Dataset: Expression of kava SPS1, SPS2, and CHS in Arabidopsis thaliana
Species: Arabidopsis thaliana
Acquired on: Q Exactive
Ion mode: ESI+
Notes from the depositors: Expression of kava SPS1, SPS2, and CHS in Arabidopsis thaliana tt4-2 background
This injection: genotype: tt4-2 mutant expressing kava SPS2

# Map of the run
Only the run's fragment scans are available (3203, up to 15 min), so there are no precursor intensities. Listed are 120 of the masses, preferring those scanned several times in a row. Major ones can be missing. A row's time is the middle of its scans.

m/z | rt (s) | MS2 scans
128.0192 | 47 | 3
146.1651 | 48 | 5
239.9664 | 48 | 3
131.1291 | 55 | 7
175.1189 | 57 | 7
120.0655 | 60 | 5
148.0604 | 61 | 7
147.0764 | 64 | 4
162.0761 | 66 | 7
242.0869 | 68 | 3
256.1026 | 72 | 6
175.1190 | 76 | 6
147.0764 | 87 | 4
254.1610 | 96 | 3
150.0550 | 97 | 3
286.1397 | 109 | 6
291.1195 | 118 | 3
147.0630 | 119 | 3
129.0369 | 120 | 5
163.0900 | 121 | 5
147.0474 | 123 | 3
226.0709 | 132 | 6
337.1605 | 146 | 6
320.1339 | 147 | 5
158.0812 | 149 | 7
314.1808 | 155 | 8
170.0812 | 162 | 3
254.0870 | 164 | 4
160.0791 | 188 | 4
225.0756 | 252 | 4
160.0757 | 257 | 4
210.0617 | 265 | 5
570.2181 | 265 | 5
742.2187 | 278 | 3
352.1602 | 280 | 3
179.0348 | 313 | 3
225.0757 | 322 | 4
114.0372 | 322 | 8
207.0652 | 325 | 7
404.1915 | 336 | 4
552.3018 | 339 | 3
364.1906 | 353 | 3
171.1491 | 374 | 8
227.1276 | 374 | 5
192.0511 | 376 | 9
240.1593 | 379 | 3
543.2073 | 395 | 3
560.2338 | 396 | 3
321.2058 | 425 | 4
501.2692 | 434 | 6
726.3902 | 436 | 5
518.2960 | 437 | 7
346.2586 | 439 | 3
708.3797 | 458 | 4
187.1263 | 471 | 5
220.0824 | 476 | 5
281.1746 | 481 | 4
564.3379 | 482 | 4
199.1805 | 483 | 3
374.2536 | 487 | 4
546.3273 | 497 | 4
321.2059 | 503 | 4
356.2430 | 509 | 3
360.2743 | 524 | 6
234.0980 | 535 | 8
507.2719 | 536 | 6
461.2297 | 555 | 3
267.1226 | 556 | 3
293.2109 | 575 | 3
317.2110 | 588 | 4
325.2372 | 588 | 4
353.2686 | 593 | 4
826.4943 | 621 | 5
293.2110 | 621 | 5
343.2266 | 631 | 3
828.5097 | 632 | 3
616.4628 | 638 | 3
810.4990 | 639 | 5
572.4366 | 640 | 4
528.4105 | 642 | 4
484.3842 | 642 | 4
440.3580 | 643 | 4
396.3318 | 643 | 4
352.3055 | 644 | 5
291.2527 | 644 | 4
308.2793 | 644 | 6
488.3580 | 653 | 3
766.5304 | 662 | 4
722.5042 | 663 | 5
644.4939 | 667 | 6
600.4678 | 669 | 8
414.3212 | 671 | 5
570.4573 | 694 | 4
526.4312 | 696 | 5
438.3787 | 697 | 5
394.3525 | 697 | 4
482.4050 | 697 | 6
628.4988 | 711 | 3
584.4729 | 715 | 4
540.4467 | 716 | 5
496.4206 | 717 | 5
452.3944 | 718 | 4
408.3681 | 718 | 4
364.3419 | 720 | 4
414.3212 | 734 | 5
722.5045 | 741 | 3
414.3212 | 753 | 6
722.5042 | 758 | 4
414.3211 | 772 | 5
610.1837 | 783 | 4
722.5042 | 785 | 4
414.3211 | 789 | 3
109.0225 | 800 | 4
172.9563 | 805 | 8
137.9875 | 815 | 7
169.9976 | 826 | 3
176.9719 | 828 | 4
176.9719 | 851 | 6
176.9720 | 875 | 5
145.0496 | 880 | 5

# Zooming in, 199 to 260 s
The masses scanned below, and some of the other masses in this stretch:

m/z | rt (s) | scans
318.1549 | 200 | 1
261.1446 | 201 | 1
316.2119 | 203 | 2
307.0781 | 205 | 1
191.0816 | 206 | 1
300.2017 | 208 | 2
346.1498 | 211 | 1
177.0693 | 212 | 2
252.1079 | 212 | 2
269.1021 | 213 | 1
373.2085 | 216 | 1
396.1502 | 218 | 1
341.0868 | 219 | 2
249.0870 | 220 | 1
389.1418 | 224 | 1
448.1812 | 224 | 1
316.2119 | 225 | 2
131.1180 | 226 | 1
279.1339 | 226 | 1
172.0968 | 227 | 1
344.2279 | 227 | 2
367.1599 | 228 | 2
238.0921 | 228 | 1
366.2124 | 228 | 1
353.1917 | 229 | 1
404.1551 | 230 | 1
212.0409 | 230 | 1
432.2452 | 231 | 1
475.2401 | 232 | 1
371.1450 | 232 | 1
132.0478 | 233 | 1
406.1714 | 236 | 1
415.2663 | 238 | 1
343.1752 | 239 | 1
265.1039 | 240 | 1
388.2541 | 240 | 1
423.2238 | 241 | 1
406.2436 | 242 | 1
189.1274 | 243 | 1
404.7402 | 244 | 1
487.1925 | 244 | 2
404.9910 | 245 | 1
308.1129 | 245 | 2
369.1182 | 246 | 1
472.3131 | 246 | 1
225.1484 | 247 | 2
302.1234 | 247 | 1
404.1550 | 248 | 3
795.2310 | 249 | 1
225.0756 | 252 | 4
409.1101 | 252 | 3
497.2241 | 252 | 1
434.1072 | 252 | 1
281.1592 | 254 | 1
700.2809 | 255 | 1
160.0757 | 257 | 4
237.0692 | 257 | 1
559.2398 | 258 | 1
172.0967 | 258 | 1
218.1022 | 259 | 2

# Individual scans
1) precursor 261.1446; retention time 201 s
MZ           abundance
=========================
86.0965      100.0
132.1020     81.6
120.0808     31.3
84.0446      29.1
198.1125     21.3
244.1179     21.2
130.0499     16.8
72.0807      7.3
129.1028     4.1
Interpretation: Tentatively gamma-Glutamylleucine, CC(C)CC(NC(=O)CCC(N)C(=O)O)C(=O)O or a related isomer (C11H20N2O5, [M+H]+). Estimated probability 0.66.
Assigned peaks: 72.0807 = C4H10N+ | 84.0446 = C4H6NO+ | 86.0965 = C5H12N+ | 120.0808 = C8H10N+ | 129.1028 = C6H13N2O+ | 130.0499 = C5H8NO3+ | 132.1020 = C6H14NO2+ | 198.1125 = C10H16NO3+ loss of CH5NO2 | 244.1179 = C11H18NO5+ loss of NH3
Chance of each structure for C11H20N2O5 [M+H]+: gamma-Glutamylleucine, CC(C)CC(NC(=O)CCC(N)C(=O)O)C(=O)O (0.48) | gamma-Glu-Ile, CCC(C)C(NC(=O)CCC(N)C(=O)O)C(=O)O (0.19) | 2-[[(4S)-4-amino-4-carboxybutanoyl]amino]hexanoic acid, CCCCC(NC(=O)CCC(N)C(=O)O)C(=O)O (0.06) | other (0.27)

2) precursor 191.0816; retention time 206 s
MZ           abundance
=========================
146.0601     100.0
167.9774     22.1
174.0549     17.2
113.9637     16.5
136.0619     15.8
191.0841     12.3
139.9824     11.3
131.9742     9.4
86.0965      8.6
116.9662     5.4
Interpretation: Mass differences fit NH3 to 174.0549, CH3NO to 146.0601. Ranked ion formulas (unconfirmed): C10H11N2O2+, score 0.75. Top candidate: [M+H]+ of C10H10N2O2. Assuming C10H11N2O2+: fragments: 174.0549 C10H8NO2+, 146.0601 C9H8NO+. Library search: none.

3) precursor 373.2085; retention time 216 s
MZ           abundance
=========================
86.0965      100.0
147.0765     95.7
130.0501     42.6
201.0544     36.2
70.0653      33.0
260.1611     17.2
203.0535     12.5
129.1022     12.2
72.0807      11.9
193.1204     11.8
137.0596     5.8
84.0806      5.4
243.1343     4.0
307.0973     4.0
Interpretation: By mass alone: 147.0765 C5H11N2O3+, 137.0596 C8H9O2+, 130.0501 C5H8NO3+, 129.1022 C6H13N2O+, 86.0965 C5H12N+, 84.0806 C5H10N+, 72.0807 C4H10N+, 70.0653 C4H8N+. No formula scored well. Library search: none.

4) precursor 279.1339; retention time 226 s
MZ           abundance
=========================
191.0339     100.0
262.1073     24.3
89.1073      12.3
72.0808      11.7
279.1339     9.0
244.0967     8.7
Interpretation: Ion C14H19N2O4+, likely [M+H]+ of C14H18N2O4; structure open. Estimated probability 0.99. Class: Cinnamic acids and derivatives.
Assigned peaks: 72.0808 = C4H10N+ | 89.1073 = C4H13N2+ | 191.0339 = C10H7O4+ loss of C4H12N2 | 244.0967 = C14H14NO3+ loss of H2O + NH3 | 262.1073 = C14H16NO4+ loss of NH3 | 279.1339 = C14H19N2O4+ precursor
Chance of each structure for C14H18N2O4 [M+H]+: NCCCCNC(=O)C=Cc1ccc(O)c(C(=O)O)c1 (in silico) (0.12) | other (0.88)

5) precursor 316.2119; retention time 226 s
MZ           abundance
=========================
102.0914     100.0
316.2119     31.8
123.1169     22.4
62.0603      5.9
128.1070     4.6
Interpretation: Ion C16H30NO5+, likely [M+H]+ of C16H29NO5; structure open. Estimated probability 0.91. Class: Fatty Acyls.
Assigned peaks: 62.0603 = C2H8NO+ | 102.0914 = C5H12NO+ | 123.1169 = C9H15+ | 128.1070 = C7H14NO+ | 316.2119 = C16H30NO5+ precursor
Chance of each structure for C16H29NO5 [M+H]+: COC(=O)CCC(=O)OCCN1C(C)(C)CC(O)CC1(C)C (0.11) | CC1(C)CC(OC(=O)CCCC(=O)O)CC(C)(C)N1CCO (in silico) (0.03) | COC(=O)CCC(=O)OC1CC(C)(C)N(CCO)C(C)(C)C1 (in silico) (0.03) | other (0.83)

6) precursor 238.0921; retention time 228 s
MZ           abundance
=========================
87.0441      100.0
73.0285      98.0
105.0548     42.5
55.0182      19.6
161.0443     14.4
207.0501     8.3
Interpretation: Ion formula C8H16NO7+; adduct and structure open. Estimated probability 1.00.
Assigned peaks: 55.0182 = C3H3O+ | 73.0285 = C3H5O2+ | 87.0441 = C4H7O2+ | 105.0548 = C4H9O3+ | 161.0443 = C6H9O5+ loss of C2H7NO2 | 207.0501 = C7H11O7+ loss of CH5N

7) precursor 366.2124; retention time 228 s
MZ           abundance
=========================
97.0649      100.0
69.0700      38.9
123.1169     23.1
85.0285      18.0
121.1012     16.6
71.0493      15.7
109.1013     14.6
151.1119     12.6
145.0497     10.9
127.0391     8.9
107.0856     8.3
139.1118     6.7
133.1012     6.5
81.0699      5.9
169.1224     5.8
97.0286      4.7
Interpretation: Ion C16H32NO8+, likely [M+NH4]+ of C16H28O8; structure open. Estimated probability 0.98.
Assigned peaks: 69.0700 = C5H9+ | 71.0493 = C4H7O+ | 81.0699 = C6H9+ | 85.0285 = C4H5O2+ | 97.0286 = C5H5O2+ | 97.0649 = C6H9O+ | 107.0856 = C8H11+ | 109.1013 = C8H13+ | 121.1012 = C9H13+ | 123.1169 = C9H15+ | 127.0391 = C6H7O3+ | 133.1012 = C10H13+ | 139.1118 = C9H15O+ | 145.0497 = C6H9O4+ | 151.1119 = C10H15O+ | 169.1224 = C10H17O2+

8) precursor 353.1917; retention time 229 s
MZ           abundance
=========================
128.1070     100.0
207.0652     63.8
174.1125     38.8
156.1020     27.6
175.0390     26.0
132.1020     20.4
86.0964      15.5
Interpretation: Ion C14H29N2O8+, likely [M+NH4]+ of C14H25NO8; structure open. Estimated probability 0.94. Class: Carboxylic acids and derivatives.
Assigned peaks: 86.0964 = C5H12N+ | 128.1070 = C7H14NO+ | 132.1020 = C6H14NO2+ | 156.1020 = C8H14NO2+ | 174.1125 = C8H16NO3+ | 175.0390 = C10H7O3+ | 207.0652 = C11H11O4+

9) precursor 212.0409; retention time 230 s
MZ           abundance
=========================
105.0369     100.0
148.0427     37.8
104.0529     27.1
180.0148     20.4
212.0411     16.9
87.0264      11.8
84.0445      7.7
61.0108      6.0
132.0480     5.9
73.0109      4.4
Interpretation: Ion C6H14NO3S2+, likely [M+H]+ of C6H13NO3S2; structure open. Estimated probability 0.92.
Assigned peaks: 61.0108 = C2H5S+ | 73.0109 = C3H5S+ | 84.0445 = C4H6NO+ | 87.0264 = C4H7S+ | 104.0529 = C4H10NS+ | 105.0369 = C4H9OS+ | 132.0480 = C5H10NOS+ loss of CH4O2S | 148.0427 = C5H10NO2S+ loss of CH4OS | 180.0148 = C5H10NO2S2+ loss of CH4O | 212.0411 = C6H14NO3S2+ precursor

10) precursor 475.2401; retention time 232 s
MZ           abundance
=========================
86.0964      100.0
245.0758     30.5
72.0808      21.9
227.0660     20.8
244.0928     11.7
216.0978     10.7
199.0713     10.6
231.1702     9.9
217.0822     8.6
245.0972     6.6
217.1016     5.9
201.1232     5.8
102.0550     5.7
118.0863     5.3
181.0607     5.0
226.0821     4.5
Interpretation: Ion C20H35N4O9+, likely [M+H]+ of C20H34N4O9; structure open. Estimated probability 0.96. Class: Polypeptides.
Assigned peaks: 72.0808 = C4H10N+ | 86.0964 = C5H12N+ | 102.0550 = C4H8NO2+ | 118.0863 = C5H12NO2+ | 181.0607 = C8H9N2O3+ | 199.0713 = C8H11N2O4+ | 201.1232 = C9H17N2O3+ | 216.0978 = C8H14N3O4+ | 217.0822 = C8H13N2O5+ | 217.1016 = C17H13+ | 226.0821 = C9H12N3O4+ | 227.0660 = C9H11N2O5+ | 231.1702 = C11H23N2O3+ | 244.0928 = C9H14N3O5+

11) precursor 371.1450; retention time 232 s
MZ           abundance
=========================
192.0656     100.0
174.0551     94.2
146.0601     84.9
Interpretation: Ion C16H23N2O8+, likely [M+NH4]+ of C16H19NO8; structure open. Estimated probability 0.99.
Assigned peaks: 146.0601 = C9H8NO+ | 174.0551 = C10H8NO2+ | 192.0656 = C10H10NO3+
Chance of each structure for C16H19NO8 [M+NH4]+: 2-oxindole-3-acetyl-glucose, O=C(CC1C(=O)Nc2ccccc21)OC1OC(CO)C(O)C(O)C1O (0.35) | O=C(O)Cc1cn(OC2OC(CO)C(O)C(O)C2O)c2ccccc12 (0.03) | O=C(O)CC1C(=O)N(C2OC(CO)C(O)C(O)C2O)c2ccccc21 (0.03) | other (0.59)

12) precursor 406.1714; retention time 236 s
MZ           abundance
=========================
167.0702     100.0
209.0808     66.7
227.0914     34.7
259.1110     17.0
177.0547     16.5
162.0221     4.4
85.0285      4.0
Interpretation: Ion C17H28NO10+, likely [M+NH4]+ of C17H24O10; structure open. Estimated probability 0.97.
Assigned peaks: 85.0285 = C4H5O2+ | 167.0702 = C9H11O3+ | 177.0547 = C10H9O3+ | 209.0808 = C11H13O4+ | 227.0914 = C11H15O5+
Chance of each structure for C17H24O10 [M+NH4]+: COc1cc(CCC(=O)O)cc(OC)c1OC1OC(CO)C(O)C(O)C1O (in silico) (0.16) | COc1cc(CCC(=O)OC2OC(CO)C(O)C(O)C2O)cc(OC)c1O (in silico) (0.03) | other (0.81)

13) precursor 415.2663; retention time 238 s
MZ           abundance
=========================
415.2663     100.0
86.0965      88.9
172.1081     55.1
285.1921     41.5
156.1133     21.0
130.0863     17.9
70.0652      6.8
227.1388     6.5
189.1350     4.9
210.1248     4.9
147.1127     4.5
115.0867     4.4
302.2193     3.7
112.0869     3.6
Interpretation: Ion C18H35N6O5+, likely [M+H]+ of C18H34N6O5; structure open. Estimated probability 0.97. Class: Polypeptides.
Assigned peaks: 70.0652 = C4H8N+ | 86.0965 = C5H12N+ | 112.0869 = C5H10N3+ | 115.0867 = C5H11N2O+ | 130.0863 = C6H12NO2+ | 147.1127 = C6H15N2O2+ | 156.1133 = C7H14N3O+ | 172.1081 = C7H14N3O2+ | 189.1350 = C7H17N4O2+ | 227.1388 = C11H19N2O3+ | 285.1921 = C13H25N4O3+ | 302.2193 = C13H28N5O3+ | 415.2663 = C18H35N6O5+ precursor

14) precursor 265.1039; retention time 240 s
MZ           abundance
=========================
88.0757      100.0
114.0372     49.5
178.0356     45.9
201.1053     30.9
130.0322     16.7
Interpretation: Ion C10H21N2O2S2+, likely [M+H]+ of C10H20N2O2S2; structure open. Estimated probability 0.99. Class: Oxazinanes.
Assigned peaks: 88.0757 = C4H10NO+ | 114.0372 = C5H8NS+ | 130.0322 = C5H8NOS+ | 178.0356 = C6H12NOS2+ loss of C4H9NO | 201.1053 = C9H17N2OS+ loss of CH4OS
Chance of each structure for C10H20N2O2S2 [M+H]+: N-(4-methylsulfinylbutyl)morpholine-4-carbothioamide, CS(=O)CCCCNC(=S)N1CCOCC1 (0.19) | other (0.81)

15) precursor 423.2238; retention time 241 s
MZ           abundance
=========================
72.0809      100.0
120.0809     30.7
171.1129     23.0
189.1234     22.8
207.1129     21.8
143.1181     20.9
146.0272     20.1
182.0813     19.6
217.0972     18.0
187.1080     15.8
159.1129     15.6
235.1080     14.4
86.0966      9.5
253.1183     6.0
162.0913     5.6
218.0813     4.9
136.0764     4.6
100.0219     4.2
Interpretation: Ion C20H31N4O6+, likely [M+H]+ of C20H30N4O6; structure open. Estimated probability 0.93. Class: Polypeptides.
Assigned peaks: 72.0809 = C4H10N+ | 86.0966 = C5H12N+ | 120.0809 = C8H10N+ | 136.0764 = C8H10NO+ | 143.1181 = C7H15N2O+ | 159.1129 = C7H15N2O2+ | 162.0913 = C10H12NO+ | 171.1129 = C8H15N2O2+ | 182.0813 = C9H12NO3+ | 187.1080 = C8H15N2O3+ | 189.1234 = C8H17N2O3+ | 207.1129 = C11H15N2O2+ | 217.0972 = C12H13N2O2+ | 218.0813 = C12H12NO3+ | 235.1080 = C12H15N2O3+ | 253.1183 = C12H17N2O4+

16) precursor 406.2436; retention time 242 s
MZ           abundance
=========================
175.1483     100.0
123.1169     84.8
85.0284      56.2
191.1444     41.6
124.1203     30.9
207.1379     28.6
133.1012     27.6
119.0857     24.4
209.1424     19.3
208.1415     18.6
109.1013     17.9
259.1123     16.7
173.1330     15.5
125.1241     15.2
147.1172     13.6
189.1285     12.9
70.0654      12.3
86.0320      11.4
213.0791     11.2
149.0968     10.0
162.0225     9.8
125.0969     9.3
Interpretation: Ion C19H36NO8+, likely [M+NH4]+ of C19H32O8; structure open. Estimated probability 0.99.
Assigned peaks: 85.0284 = C4H5O2+ | 109.1013 = C8H13+ | 119.0857 = C9H11+ | 123.1169 = C9H15+ | 125.0969 = C8H13O+ | 133.1012 = C10H13+ | 147.1172 = C11H15+ | 149.0968 = C10H13O+ | 173.1330 = C13H17+ | 175.1483 = C13H19+ | 189.1285 = C13H17O+ | 207.1379 = C13H19O2+ | 213.0791 = C13H11NO2+•

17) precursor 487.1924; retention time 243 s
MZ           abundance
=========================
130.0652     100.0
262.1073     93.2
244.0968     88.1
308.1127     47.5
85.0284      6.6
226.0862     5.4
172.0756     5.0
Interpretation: Ion formula C21H31N2O11+; adduct and structure open. Estimated probability 1.00.
Assigned peaks: 85.0284 = C4H5O2+ | 130.0652 = C9H8N+ | 172.0756 = C11H10NO+ | 226.0862 = C14H12NO2+ | 244.0968 = C14H14NO3+ | 262.1073 = C14H16NO4+ | 308.1127 = C15H18NO6+

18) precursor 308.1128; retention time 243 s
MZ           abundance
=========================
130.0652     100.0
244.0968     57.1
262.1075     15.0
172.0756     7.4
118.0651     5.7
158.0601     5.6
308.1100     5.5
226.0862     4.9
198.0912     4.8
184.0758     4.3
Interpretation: Ion formula C15H18NO6+; adduct and structure open. Estimated probability 1.00.
Assigned peaks: 118.0651 = C8H8N+ | 130.0652 = C9H8N+ | 158.0601 = C10H8NO+ | 172.0756 = C11H10NO+ | 184.0758 = C12H10NO+ | 198.0912 = C13H12NO+ | 226.0862 = C14H12NO2+ | 244.0968 = C14H14NO3+ loss of CH2O2 + H2O | 262.1075 = C14H16NO4+ loss of CH2O2 | 308.1100 = C15H18NO6+ precursor

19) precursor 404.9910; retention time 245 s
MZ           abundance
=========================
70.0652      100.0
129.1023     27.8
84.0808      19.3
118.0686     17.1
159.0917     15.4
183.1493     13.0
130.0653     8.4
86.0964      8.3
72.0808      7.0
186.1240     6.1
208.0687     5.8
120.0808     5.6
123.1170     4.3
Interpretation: By mass alone: 159.0917 C10H11N2+, 130.0653 C9H8N+, 129.1023 C6H13N2O+, 120.0808 C8H10N+, 86.0964 C5H12N+, 84.0808 C5H10N+, 72.0808 C4H10N+, 70.0652 C4H8N+. No formula scored well. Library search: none.

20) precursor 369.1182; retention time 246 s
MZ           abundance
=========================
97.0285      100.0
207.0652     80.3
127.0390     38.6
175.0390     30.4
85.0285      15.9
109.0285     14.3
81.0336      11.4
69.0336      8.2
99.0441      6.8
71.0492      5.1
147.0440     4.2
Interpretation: Tentatively Sinapoylhexoside, COc1cc(C=CC(=O)OC2OC(CO)C(O)C(O)C2O)cc(OC)c1O or a related isomer (C17H22O10, [M+H-H2O]+). Estimated probability 0.62. Class: Cinnamic acids and derivatives.
Assigned peaks: 69.0336 = C4H5O+ | 71.0492 = C4H7O+ | 81.0336 = C5H5O+ | 85.0285 = C4H5O2+ | 97.0285 = C5H5O2+ | 99.0441 = C5H7O2+ | 109.0285 = C6H5O2+ | 127.0390 = C6H7O3+ | 147.0440 = C9H7O2+ | 175.0390 = C10H7O3+ | 207.0652 = C11H11O4+
Chance of each structure for C17H22O10 [M+H-H2O]+: Sinapoylhexoside, COc1cc(C=CC(=O)OC2OC(CO)C(O)C(O)C2O)cc(OC)c1O (0.22) | COc1cc(C=CC(=O)OC2C(O)C(O)OC(CO)C2O)cc(OC)c1O (0.07) | COc1cc(C=CC(=O)OCC(O)C(O)C(O)C(O)C=O)cc(OC)c1O (0.04) | other (0.67)

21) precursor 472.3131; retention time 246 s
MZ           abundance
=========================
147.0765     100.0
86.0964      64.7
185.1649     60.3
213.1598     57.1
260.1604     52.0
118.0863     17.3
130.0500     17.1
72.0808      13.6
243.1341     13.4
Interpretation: Ion C22H42N5O6+, likely [M+H]+ of C22H41N5O6; structure open. Estimated probability 0.99.
Assigned peaks: 72.0808 = C4H10N+ | 86.0964 = C5H12N+ | 118.0863 = C5H12NO2+ | 130.0500 = C5H8NO3+ | 147.0765 = C5H11N2O3+ | 185.1649 = C10H21N2O+ | 213.1598 = C11H21N2O2+ | 243.1341 = C11H19N2O4+ | 260.1604 = C11H22N3O4+

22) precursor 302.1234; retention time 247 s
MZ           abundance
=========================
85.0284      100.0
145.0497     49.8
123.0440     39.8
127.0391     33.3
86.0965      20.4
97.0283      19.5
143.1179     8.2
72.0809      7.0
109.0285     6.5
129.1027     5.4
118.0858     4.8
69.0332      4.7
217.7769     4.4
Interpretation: Ion formula C13H20NO7+; adduct and structure open. Estimated probability 1.00. Class: Organooxygen compounds.
Assigned peaks: 69.0332 = C4H5O+ | 85.0284 = C4H5O2+ | 97.0283 = C5H5O2+ | 109.0285 = C6H5O2+ | 123.0440 = C7H7O2+ | 127.0391 = C6H7O3+ | 145.0497 = C6H9O4+

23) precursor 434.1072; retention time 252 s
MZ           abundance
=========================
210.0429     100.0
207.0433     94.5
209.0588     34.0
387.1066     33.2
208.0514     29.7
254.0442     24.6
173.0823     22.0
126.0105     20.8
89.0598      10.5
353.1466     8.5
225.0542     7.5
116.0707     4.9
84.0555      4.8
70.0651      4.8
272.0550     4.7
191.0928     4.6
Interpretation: Mass differences fit C6H12O6 to 254.0442. Ranked ion formulas (unconfirmed): C14H21N5O9P+, score 0.62. Top candidate: [M+H]+ of C14H20N5O9P. Assuming C14H21N5O9P+: fragments: 272.0550 C8H11N5O4P+, 254.0442 C8H9N5O3P+, 191.0928 C9H11N4O+, 173.0823 C9H9N4+, 116.0707 C5H10NO2+, 89.0598 C4H9O2+, 84.0555 C3H6N3+, 70.0651 C4H8N+. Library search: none.

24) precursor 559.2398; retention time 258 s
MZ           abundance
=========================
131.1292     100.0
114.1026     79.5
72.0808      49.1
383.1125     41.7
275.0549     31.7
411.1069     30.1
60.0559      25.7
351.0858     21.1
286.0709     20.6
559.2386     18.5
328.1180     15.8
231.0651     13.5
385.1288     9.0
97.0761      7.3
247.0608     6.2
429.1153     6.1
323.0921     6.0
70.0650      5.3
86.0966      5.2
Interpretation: Ion C27H35N4O9+, likely [M+H]+ of C27H34N4O9; structure open. Estimated probability 0.78.
Assigned peaks: 70.0650 = C4H8N+ | 72.0808 = C4H10N+ | 86.0966 = C5H12N+ | 97.0761 = C5H9N2+ | 114.1026 = C5H12N3+ | 131.1292 = C5H15N4+ | 231.0651 = C13H11O4+ | 275.0549 = C14H11O6+ | 286.0709 = C15H12NO5+ | 323.0921 = C19H15O5+ | 328.1180 = C18H18NO5+ | 351.0858 = C20H15O6+ | 383.1125 = C21H19O7+ | 385.1288 = C21H21O7+ | 411.1069 = C22H19O8+ | 559.2386 = C27H35N4O9+ precursor

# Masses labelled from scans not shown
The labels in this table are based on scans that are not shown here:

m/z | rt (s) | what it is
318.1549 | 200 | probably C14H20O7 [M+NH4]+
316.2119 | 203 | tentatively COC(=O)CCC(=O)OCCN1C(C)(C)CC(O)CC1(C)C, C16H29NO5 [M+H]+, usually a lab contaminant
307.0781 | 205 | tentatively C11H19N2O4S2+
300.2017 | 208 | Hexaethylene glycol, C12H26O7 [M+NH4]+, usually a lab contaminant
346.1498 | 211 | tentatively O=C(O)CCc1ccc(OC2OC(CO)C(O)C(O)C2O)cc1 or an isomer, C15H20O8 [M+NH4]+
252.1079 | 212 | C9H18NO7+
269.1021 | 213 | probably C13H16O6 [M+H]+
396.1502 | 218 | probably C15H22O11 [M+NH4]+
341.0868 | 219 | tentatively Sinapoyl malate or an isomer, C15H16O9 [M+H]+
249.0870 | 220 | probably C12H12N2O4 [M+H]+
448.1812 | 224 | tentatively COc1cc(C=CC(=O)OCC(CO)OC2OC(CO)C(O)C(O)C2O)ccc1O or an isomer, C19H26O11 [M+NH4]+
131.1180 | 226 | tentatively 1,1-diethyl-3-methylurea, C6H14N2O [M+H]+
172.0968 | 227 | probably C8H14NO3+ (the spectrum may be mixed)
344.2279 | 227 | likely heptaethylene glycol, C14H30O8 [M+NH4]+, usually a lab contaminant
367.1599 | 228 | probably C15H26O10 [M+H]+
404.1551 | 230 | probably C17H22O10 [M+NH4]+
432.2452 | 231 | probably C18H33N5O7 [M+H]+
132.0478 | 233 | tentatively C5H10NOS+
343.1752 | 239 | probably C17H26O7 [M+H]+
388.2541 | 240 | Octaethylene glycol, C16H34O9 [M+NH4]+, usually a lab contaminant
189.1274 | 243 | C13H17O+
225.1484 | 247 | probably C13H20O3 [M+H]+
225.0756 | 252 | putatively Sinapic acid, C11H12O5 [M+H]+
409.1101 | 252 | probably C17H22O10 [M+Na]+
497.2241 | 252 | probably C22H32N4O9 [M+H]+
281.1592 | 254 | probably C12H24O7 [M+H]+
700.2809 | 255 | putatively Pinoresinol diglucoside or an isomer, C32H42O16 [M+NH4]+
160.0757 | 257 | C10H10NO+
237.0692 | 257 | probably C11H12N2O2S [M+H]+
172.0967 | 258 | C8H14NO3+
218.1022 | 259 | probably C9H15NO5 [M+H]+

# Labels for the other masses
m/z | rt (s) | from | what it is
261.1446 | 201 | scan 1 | tentatively gamma-Glutamylleucine or an isomer, C11H20N2O5 [M+H]+
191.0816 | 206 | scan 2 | not assigned
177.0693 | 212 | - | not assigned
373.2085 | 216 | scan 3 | not assigned
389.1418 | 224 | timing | probably [M+Na]+ of the molecule that gives 367.1599 (C15H26O10)
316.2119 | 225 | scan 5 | probably C16H29NO5 [M+H]+
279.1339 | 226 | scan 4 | probably C14H18N2O4 [M+H]+
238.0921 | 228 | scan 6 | C8H16NO7+
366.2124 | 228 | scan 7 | probably C16H28O8 [M+NH4]+
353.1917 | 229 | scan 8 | probably C14H25NO8 [M+NH4]+
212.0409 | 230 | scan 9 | probably C6H13NO3S2 [M+H]+
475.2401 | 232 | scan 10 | probably C20H34N4O9 [M+H]+
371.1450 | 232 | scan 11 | probably C16H19NO8 [M+NH4]+
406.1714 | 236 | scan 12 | probably C17H24O10 [M+NH4]+
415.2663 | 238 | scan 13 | probably C18H34N6O5 [M+H]+
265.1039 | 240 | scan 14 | probably C10H20N2O2S2 [M+H]+
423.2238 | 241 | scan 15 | probably C20H30N4O6 [M+H]+
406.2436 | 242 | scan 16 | probably C19H32O8 [M+NH4]+
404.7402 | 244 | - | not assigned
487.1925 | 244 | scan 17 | C21H31N2O11+
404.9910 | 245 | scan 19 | not assigned
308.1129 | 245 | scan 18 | C15H18NO6+
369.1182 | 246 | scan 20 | tentatively Sinapoylhexoside or an isomer, C17H22O10 [M+H-H2O]+
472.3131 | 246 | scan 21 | probably C22H41N5O6 [M+H]+
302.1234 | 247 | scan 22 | C13H20NO7+
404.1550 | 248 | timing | probably [M+NH4]+ of the molecule that gives 409.1101 (C17H22O10)
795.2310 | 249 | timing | probably [2M+Na]+ of the molecule that gives 369.1182 (tentatively Sinapoylhexoside or an isomer)
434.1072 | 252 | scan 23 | not assigned
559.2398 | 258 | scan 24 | probably C27H34N4O9 [M+H]+

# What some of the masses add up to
- At 228 s, 2 masses probably come from one molecule, C15H26O10: 367.1599 [M+H]+ and 389.1418 [M+Na]+.
- At 246 s, 2 masses probably come from one molecule, tentatively Sinapoylhexoside or an isomer (C17H22O10): 369.1182 [M+H-H2O]+ and 795.2310 [2M+Na]+.
- At 252 s, 2 masses probably come from one molecule, C17H22O10: 409.1101 [M+Na]+ and 404.1550 [M+NH4]+.